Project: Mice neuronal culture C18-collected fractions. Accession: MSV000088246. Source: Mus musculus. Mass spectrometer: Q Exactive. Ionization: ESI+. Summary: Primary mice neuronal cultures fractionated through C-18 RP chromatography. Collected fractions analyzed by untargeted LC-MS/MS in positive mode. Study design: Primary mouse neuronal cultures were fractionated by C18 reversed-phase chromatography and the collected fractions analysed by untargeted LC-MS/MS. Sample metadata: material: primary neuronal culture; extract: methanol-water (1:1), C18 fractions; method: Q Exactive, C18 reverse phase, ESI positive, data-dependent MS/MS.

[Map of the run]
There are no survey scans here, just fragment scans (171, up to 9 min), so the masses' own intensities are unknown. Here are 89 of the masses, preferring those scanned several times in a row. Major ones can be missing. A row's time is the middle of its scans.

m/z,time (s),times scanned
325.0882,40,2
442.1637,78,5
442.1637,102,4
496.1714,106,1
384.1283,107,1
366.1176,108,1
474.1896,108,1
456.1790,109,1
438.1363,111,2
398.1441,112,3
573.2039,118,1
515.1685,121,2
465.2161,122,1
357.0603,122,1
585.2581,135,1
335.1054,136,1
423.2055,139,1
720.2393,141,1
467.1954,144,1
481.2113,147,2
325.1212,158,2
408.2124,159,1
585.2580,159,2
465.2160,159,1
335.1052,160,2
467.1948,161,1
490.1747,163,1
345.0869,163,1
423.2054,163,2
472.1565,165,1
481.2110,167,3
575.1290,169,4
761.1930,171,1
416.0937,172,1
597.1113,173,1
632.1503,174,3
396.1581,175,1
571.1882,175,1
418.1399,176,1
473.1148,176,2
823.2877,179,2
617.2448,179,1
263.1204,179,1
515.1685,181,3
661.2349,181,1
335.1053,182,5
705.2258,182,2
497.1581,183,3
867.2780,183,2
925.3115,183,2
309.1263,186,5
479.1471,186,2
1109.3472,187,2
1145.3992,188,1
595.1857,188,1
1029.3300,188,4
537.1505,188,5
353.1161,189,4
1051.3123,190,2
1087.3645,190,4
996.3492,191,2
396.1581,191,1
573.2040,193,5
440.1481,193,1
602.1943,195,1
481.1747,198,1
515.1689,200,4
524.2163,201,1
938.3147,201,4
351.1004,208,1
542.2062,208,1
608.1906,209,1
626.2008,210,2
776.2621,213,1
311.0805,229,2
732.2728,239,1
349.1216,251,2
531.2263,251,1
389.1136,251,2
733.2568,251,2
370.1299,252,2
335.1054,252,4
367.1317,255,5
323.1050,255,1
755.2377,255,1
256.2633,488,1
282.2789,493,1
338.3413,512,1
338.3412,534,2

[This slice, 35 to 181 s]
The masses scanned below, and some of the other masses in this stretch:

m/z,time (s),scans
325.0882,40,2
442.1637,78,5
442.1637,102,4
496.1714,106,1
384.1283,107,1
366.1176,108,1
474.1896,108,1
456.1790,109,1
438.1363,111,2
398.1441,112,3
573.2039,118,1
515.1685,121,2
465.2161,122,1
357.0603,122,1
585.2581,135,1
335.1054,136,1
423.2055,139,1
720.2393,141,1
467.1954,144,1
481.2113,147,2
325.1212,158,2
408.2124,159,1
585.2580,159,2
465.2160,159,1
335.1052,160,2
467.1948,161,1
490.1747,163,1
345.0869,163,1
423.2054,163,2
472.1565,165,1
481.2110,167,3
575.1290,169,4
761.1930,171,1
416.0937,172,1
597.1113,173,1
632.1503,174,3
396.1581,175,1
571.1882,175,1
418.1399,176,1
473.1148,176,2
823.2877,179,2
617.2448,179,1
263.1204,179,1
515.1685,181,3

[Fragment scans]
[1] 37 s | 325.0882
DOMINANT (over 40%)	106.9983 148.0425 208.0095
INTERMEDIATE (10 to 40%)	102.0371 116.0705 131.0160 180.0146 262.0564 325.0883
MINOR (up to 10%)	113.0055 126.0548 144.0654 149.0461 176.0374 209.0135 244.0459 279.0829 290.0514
C11H21N2O5S2+; most likely C11H20N2O5S2 as [M+H]+. No structure assigned.
Assigned peaks: 325.0883 C11H21N2O5S2+ (precursor) | 262.0564 C10H16NO3S2+ | 244.0459 C10H14NO2S2+ | 208.0095 C6H10NO3S2+ | 180.0146 C5H10NO2S2+ | 176.0374 C6H10NO3S+ | 148.0425 C5H10NO2S+ | 144.0654 C6H10NO3+ | 131.0160 C5H7O2S+ | 126.0548 C6H8NO2+ | 116.0705 C5H10NO2+ | 113.0055 C5H5OS+ | 102.0371 C4H8NS+
Possible structures for C11H20N2O5S2 [M+H]+ (probability): CC(C)(SSC(C)(C)C(NC=O)C(=O)O)C(N)C(=O)O (in silico) (20%) | other (80%)

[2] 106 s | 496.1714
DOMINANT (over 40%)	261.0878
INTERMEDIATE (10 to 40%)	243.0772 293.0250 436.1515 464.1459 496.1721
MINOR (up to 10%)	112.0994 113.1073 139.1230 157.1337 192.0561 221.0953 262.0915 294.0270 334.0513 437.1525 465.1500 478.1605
Best ion formula, uncertain: C25H26N3O8+.
Assigned peaks: 496.1721 C25H26N3O8+ (precursor) | 464.1459 C24H22N3O7+ | 261.0878 C13H13N2O4+ | 243.0772 C13H11N2O3+ | 221.0953 C16H13O+
Possible structures for C25H25N3O8 [M+H]+ (probability): COc1cc(C(CC=C(C)C)OC(=O)c2ccc([N+](=O)[O-])cc2)c(OC)c2c(N=O)ccc(NO)c12 (29%) | other (71%)

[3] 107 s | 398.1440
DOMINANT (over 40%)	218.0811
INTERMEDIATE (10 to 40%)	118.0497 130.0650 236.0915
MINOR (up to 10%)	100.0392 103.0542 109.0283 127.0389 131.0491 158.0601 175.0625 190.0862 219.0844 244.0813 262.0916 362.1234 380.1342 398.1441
Composition C18H24NO9+; not identified further.
Assigned peaks: 398.1441 C18H24NO9+ (precursor) | 380.1342 C18H22NO8+ | 362.1234 C18H20NO7+ | 236.0915 C12H14NO4+ | 218.0811 C12H12NO3+ | 131.0491 C9H7O+ | 130.0650 C9H8N+ | 118.0497 C4H8NO3+ | 100.0392 C4H6NO2+

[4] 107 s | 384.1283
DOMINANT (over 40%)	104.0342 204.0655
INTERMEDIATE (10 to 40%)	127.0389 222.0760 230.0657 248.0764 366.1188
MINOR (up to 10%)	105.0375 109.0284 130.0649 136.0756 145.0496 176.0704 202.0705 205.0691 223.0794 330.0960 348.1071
Best ion formula, uncertain: C17H22NO9+.
Assigned peaks: 366.1188 C17H20NO8+ | 348.1071 C17H18NO7+ | 248.0764 C9H14NO7+ | 230.0657 C9H12NO6+ | 222.0760 C11H12NO4+ | 204.0655 C11H10NO3+ | 145.0496 C6H9O4+ | 136.0756 C8H10NO+ | 127.0389 C6H7O3+ | 109.0284 C6H5O2+ | 104.0342 C3H6NO3+

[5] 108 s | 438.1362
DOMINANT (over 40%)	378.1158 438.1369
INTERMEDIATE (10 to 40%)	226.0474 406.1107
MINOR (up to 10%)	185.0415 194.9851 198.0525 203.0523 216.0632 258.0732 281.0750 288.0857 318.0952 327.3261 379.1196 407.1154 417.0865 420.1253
C18H25NNaO10+; most likely C18H25NO10 as [M+Na]+. No structure assigned.
Assigned peaks: 438.1369 C18H25NNaO10+ (precursor) | 420.1253 C18H23NNaO9+ | 406.1107 C17H21NNaO9+ | 378.1158 C16H21NNaO8+ | 318.0952 C14H17NNaO6+ | 226.0474 C11H9NNaO3+ | 216.0632 C10H11NNaO3+ | 203.0523 C6H12NaO6+ | 198.0525 C10H9NNaO2+

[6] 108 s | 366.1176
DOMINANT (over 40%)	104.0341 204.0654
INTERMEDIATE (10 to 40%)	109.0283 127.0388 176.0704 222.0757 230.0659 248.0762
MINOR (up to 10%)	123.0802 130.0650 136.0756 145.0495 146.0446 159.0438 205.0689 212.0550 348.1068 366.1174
Best ion formula, uncertain: C17H20NO8+.
Assigned peaks: 366.1174 C17H20NO8+ (precursor) | 348.1068 C17H18NO7+ | 248.0762 C9H14NO7+ | 230.0659 C9H12NO6+ | 222.0757 C11H12NO4+ | 204.0654 C11H10NO3+ | 146.0446 C5H8NO4+ | 127.0388 C6H7O3+ | 109.0283 C6H5O2+ | 104.0341 C3H6NO3+

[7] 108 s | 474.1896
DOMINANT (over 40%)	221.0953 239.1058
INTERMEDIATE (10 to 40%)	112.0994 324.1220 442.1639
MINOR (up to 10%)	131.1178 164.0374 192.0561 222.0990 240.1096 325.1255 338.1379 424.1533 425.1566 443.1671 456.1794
Losses from the precursor: CH4O to 442.1639. Candidate ion formulas, none certain: C20H32N3O8S+, score 0.51. The first would be C20H31N3O8S as [M+H]+. Assuming C20H32N3O8S+: peaks explained: 442.1639 C19H28N3O7S+, 424.1533 C19H26N3O6S+. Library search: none.

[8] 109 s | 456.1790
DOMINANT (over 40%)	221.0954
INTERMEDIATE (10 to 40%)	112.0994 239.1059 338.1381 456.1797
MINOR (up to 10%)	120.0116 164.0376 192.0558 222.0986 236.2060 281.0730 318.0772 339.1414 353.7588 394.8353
No formula scored well. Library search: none.

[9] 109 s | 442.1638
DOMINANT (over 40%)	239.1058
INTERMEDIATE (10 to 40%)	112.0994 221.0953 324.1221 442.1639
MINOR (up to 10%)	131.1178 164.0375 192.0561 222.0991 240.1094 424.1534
Candidate ion formulas, none certain: C19H28N3O7S+, score 0.69. The first would be C19H27N3O7S as [M+H]+. Assuming C19H28N3O7S+: assigned product ions: 424.1534 C19H26N3O6S+, 324.1221 C11H22N3O6S+, 131.1178 C6H15N2O+. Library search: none.

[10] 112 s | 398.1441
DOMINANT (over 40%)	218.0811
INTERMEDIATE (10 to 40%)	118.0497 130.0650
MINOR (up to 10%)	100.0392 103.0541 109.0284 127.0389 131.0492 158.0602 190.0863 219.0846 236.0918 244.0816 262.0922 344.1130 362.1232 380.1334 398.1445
Composition C18H24NO9+; not identified further.
Assigned peaks: 398.1445 C18H24NO9+ (precursor) | 380.1334 C18H22NO8+ | 362.1232 C18H20NO7+ | 236.0918 C12H14NO4+ | 218.0811 C12H12NO3+ | 131.0492 C9H7O+ | 130.0650 C9H8N+ | 118.0497 C4H8NO3+ | 100.0392 C4H6NO2+

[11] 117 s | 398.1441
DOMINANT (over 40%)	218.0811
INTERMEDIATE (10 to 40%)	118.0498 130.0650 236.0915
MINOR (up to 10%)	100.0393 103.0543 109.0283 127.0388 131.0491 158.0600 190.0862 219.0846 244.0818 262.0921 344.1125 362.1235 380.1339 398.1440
Composition C18H24NO9+; not identified further.
Assigned peaks: 398.1440 C18H24NO9+ (precursor) | 362.1235 C18H20NO7+ | 236.0915 C12H14NO4+ | 218.0811 C12H12NO3+ | 131.0491 C9H7O+ | 130.0650 C9H8N+ | 118.0498 C4H8NO3+ | 100.0393 C4H6NO2+

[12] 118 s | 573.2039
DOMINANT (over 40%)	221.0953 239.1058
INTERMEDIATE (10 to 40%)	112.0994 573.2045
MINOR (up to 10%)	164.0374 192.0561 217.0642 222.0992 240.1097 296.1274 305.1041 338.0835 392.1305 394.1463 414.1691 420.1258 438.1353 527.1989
C24H37N4O8S2+; most likely C24H36N4O8S2 as [M+H]+. No structure assigned.
Assigned peaks: 573.2045 C24H37N4O8S2+ (precursor) | 414.1691 C18H28N3O6S+
Possible structures for C24H36N4O8S2 [M+H]+ (probability): CC1(C)SC(C(NC(=O)Cc2ccccc2)C(=O)OCCN2CCN(CCS(=O)(=O)O)CC2)NC1C(=O)O (in silico) (13%) | other (87%)

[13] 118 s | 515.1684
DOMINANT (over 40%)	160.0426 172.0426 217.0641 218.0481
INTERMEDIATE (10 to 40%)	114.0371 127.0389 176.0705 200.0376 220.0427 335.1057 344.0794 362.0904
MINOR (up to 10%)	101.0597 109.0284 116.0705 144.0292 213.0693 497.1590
C22H31N2O10S+; most likely C22H30N2O10S as [M+H]+. No structure assigned.
Assigned peaks: 497.1590 C22H29N2O9S+ | 362.0904 C14H20NO8S+ | 344.0794 C14H18NO7S+ | 335.1057 C16H19N2O4S+ | 218.0481 C8H12NO4S+ | 200.0376 C8H10NO3S+ | 172.0426 C7H10NO2S+ | 144.0292 C5H6NO4+ | 127.0389 C6H7O3+ | 116.0705 C5H10NO2+ | 114.0371 C5H8NS+ | 109.0284 C6H5O2+ | 101.0597 C5H9O2+

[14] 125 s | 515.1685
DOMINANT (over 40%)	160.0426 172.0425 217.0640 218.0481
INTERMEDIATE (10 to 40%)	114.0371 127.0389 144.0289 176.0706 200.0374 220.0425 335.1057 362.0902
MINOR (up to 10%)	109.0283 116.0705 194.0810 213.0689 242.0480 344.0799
C22H31N2O10S+; most likely C22H30N2O10S as [M+H]+. No structure assigned.
Assigned peaks: 362.0902 C14H20NO8S+ | 344.0799 C14H18NO7S+ | 335.1057 C16H19N2O4S+ | 242.0480 C10H12NO4S+ | 218.0481 C8H12NO4S+ | 200.0374 C8H10NO3S+ | 194.0810 C10H12NO3+ | 172.0425 C7H10NO2S+ | 144.0289 C5H6NO4+ | 127.0389 C6H7O3+ | 116.0705 C5H10NO2+ | 114.0371 C5H8NS+ | 109.0283 C6H5O2+

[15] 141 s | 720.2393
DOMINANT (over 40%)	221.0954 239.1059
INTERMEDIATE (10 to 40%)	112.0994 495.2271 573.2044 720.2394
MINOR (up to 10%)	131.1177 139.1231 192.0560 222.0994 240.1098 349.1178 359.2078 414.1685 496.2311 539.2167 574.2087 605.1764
Candidate ion formulas, none certain: C36H38N3O13+, score 0.11. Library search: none.

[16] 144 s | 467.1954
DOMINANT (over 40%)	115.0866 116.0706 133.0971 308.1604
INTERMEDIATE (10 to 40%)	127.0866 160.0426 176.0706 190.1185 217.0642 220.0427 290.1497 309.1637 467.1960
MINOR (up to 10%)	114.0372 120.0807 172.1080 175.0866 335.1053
C21H31N4O6S+; most likely C21H30N4O6S as [M+H]+. No structure assigned.
Assigned peaks: 467.1960 C21H31N4O6S+ (precursor) | 335.1053 C16H19N2O4S+ | 308.1604 C15H22N3O4+ | 290.1497 C15H20N3O3+ | 190.1185 C7H16N3O3+ | 175.0866 C10H11N2O+ | 172.1080 C7H14N3O2+ | 133.0971 C5H13N2O2+ | 127.0866 C6H11N2O+ | 116.0706 C5H10NO2+ | 115.0866 C5H11N2O+ | 114.0372 C5H8NS+
Possible structures for C21H30N4O6S [M+H]+ (probability): CC1(C)SC(C(NC(=O)Cc2ccccc2)C(=O)NCCCC(N)C(=O)O)NC1C(=O)O (in silico) (22%) | other (78%)

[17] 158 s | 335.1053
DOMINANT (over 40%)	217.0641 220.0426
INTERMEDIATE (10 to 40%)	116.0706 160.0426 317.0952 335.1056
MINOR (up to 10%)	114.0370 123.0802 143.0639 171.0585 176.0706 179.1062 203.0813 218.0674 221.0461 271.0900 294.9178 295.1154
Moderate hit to Penicillin G, S1C2C(N=C(O)Cc3ccccc3)C(=O)N2C(C(=O)O)C1(C)C; C16H18N2O4S as [M+H]+. The formula is firmer than the structure.
Assigned peaks: 335.1056 C16H19N2O4S+ (precursor) | 317.0952 C16H17N2O3S+ | 271.0900 C15H15N2OS+ | 203.0813 C11H11N2O2+ | 171.0585 C7H11N2OS+ | 143.0639 C6H11N2S+ | 116.0706 C5H10NO2+ | 114.0370 C5H8NS+

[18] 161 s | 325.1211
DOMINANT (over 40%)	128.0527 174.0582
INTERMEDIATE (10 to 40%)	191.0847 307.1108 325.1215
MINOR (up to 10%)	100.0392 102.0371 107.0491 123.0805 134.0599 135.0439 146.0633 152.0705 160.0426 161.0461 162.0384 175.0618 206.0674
Composition C15H21N2O4S+; not identified further.
Assigned peaks: 325.1215 C15H21N2O4S+ (precursor) | 307.1108 C15H19N2O3S+ | 191.0847 C7H15N2O2S+ | 174.0582 C7H12NO2S+ | 152.0705 C8H10NO2+ | 146.0633 C6H12NOS+ | 135.0439 C8H7O2+ | 134.0599 C8H8NO+ | 128.0527 C6H10NS+ | 107.0491 C7H7O+ | 100.0392 C4H6NO2+

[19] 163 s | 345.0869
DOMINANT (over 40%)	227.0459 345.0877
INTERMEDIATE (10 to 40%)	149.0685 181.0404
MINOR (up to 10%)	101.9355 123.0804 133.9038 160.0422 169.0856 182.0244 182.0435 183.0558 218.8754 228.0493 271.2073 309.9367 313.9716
Candidate ion formulas, none certain: C20H13N2O4+, score 0.61. The first would be C20H12N2O4 as [M+H]+. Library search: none.

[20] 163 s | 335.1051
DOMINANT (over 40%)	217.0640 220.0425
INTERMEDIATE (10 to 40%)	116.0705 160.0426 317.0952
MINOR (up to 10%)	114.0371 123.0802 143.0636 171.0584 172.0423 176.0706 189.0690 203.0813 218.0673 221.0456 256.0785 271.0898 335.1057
Neutral formula C16H18N2O4S ([M+H]+); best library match Penicillin G, SMILES CC1(C)SC2C(N=C(O)Cc3ccccc3)C(=O)N2C1C(=O)O. No standard was run, so an isomer is possible.
Assigned peaks: 335.1057 C16H19N2O4S+ (precursor) | 317.0952 C16H17N2O3S+ | 271.0898 C15H15N2OS+ | 256.0785 C15H14NOS+ | 203.0813 C11H11N2O2+ | 172.0423 C7H10NO2S+ | 171.0584 C7H11N2OS+ | 143.0636 C6H11N2S+ | 116.0705 C5H10NO2+ | 114.0371 C5H8NS+

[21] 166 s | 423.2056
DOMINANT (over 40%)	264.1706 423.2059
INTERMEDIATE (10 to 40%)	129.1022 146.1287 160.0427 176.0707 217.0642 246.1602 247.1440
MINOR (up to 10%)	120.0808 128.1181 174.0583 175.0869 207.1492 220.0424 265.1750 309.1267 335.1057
C20H31N4O4S+; most likely C20H30N4O4S as [M+H]+. No structure assigned.
Assigned peaks: 423.2059 C20H31N4O4S+ (precursor) | 335.1057 C16H19N2O4S+ | 309.1267 C15H21N2O3S+ | 264.1706 C14H22N3O2+ | 247.1440 C14H19N2O2+ | 246.1602 C14H20N3O+ | 207.1492 C12H19N2O+ | 175.0869 C10H11N2O+ | 174.0583 C7H12NO2S+ | 146.1287 C6H16N3O+ | 129.1022 C6H13N2O+ | 128.1181 C6H14N3+ | 120.0808 C8H10N+
Possible structures for C20H30N4O4S [M+H]+ (probability): CC1(C)SC(C(NC(=O)Cc2ccccc2)C(=O)NCCCCN)NC1C(=O)O (in silico) (19%) | ampicilloyl-butylamine, CCCCNC(=O)C(NC(=O)C(N)c1ccccc1)C1NC(C(=O)O)C(C)(C)S1 (8%) | other (73%)

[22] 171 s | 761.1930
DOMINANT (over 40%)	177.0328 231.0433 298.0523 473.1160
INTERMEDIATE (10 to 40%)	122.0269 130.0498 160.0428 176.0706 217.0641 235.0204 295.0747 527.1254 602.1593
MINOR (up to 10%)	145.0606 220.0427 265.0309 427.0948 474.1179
By mass alone: 145.0606 C5H9N2O3+, 130.0498 C5H8NO3+. No formula scored well. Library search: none.

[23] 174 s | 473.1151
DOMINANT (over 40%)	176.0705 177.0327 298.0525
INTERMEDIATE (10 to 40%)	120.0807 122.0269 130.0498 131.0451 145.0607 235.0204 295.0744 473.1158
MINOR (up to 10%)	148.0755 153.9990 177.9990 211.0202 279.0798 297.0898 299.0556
By mass alone: 145.0607 C5H9N2O3+, 130.0498 C5H8NO3+, 120.0807 C8H10N+. Candidate ion formulas, none certain: C18H25N4O7S2+, score 0.16. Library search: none.

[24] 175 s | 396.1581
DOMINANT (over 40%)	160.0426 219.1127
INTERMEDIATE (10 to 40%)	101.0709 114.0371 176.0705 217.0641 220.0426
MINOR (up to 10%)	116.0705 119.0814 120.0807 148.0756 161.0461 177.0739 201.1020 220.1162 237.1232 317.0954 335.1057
C18H26N3O5S+; most likely C18H25N3O5S as [M+H]+. No structure assigned. Class: Carboxylic acids and derivatives.
Assigned peaks: 335.1057 C16H19N2O4S+ | 237.1232 C12H17N2O3+ | 219.1127 C12H15N2O2+ | 120.0807 C8H10N+ | 114.0371 C5H8NS+ | 101.0709 C4H9N2O+
Possible structures for C18H25N3O5S [M+H]+ (probability): CC1(C)SC(C(NC(=O)Cc2ccccc2)C(=O)NCCO)NC1C(=O)O (in silico) (16%) | other (84%)

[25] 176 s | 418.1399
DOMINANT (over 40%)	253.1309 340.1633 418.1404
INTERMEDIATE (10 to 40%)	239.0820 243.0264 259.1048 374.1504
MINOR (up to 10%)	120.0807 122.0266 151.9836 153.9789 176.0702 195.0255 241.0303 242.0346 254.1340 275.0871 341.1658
Elutes with scan 24, and together they fit one molecule, C18H25N3O5S, as [M+H]+ there and [M+Na]+ here. That would make the ion C18H25N3NaO5S+.
Assigned peaks: 418.1404 C18H25N3NaO5S+ (precursor) | 374.1504 C17H25N3NaO3S+ | 340.1633 C17H23N3NaO3+ | 259.1048 C12H16N2NaO3+ | 253.1309 C14H18N2NaO+ | 243.0264 C11H8NaO5+ | 241.0303 C12H10NaO2S+ | 122.0266 C3H8NO2S+ | 120.0807 C8H10N+

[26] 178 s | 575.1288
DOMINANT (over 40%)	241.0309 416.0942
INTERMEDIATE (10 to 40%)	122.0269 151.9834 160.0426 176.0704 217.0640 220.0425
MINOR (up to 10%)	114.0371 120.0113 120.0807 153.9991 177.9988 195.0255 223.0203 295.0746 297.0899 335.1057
[M+H]+ of C22H30N4O8S3; probably CC1(C)SC(C(NC(=O)Cc2ccccc2)C(=O)NC(CSSCC(N)C(=O)O)C(=O)O)NC1C(=O)O or a near isomer.
Assigned peaks: 416.0942 C16H22N3O6S2+ | 122.0269 C3H8NO2S+ | 120.0807 C8H10N+ | 120.0113 C3H6NO2S+ | 114.0371 C5H8NS+

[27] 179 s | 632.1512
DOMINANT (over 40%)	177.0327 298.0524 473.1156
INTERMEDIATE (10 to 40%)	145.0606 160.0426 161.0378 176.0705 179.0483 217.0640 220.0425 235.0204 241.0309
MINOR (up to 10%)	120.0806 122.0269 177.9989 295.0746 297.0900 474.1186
By mass alone: 145.0606 C5H9N2O3+, 120.0806 C8H10N+. No formula scored well. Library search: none.

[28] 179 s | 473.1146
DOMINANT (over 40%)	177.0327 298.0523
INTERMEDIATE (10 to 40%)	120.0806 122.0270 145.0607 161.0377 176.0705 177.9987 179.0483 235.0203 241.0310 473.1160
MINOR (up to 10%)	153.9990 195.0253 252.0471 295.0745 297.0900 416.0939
By mass alone: 145.0607 C5H9N2O3+, 120.0806 C8H10N+. No formula scored well. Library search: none.

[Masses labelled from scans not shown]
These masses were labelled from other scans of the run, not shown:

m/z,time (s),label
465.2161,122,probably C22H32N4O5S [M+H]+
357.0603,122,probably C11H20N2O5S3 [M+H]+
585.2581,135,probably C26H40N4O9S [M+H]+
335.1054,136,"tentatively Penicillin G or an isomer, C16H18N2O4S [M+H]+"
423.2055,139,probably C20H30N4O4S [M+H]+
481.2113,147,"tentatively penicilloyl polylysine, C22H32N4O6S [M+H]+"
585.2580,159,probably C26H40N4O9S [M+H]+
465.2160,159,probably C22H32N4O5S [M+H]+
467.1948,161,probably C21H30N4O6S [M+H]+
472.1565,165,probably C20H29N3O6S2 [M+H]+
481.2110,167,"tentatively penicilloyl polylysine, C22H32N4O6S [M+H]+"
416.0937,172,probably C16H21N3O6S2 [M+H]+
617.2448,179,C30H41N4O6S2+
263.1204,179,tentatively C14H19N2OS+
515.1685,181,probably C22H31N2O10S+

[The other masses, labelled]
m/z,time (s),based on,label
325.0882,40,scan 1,probably C11H20N2O5S2 [M+H]+
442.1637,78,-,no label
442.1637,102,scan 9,no label
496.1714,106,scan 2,tentatively C25H26N3O8+
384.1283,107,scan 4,tentatively C17H22NO9+
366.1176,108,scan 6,tentatively C17H20NO8+
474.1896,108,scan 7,no label
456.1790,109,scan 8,no label
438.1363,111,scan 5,probably C18H25NO10 [M+Na]+
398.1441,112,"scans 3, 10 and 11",C18H24NO9+
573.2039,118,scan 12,probably C24H36N4O8S2 [M+H]+
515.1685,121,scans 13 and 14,probably C22H30N2O10S [M+H]+
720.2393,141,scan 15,no label
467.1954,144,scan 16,probably C21H30N4O6S [M+H]+
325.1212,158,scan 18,C15H21N2O4S+
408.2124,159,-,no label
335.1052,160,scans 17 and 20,"putatively Penicillin G, C16H18N2O4S [M+H]+"
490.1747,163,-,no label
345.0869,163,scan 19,no label
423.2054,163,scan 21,probably C20H30N4O4S [M+H]+
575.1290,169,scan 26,"likely CC1(C)SC(C(NC(=O)Cc2ccccc2)C(=O)NC(CSSCC(N)C(=O)O)C(=O)O)NC1C(=O)O or an isomer, C22H30N4O8S3 [M+H]+"
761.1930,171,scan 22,no label
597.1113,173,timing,probably [M+Na]+ of the molecule that gives 575.1290 (C22H30N4O8S3)
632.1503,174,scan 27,no label
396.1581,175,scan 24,probably C18H25N3O5S [M+H]+
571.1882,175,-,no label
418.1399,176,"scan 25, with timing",probably [M+Na]+ of the molecule that gives 396.1581 (C18H25N3O5S)
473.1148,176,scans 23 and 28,no label
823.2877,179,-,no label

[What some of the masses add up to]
- At 169 s, 2 masses probably come from one molecule, likely CC1(C)SC(C(NC(=O)Cc2ccccc2)C(=O)NC(CSSCC(N)C(=O)O)C(=O)O)NC1C(=O)O or an isomer (C22H30N4O8S3): 575.1290 [M+H]+ and 597.1113 [M+Na]+.
- At 175 s, 2 masses probably come from one molecule, C18H25N3O5S: 396.1581 [M+H]+ and 418.1399 [M+Na]+.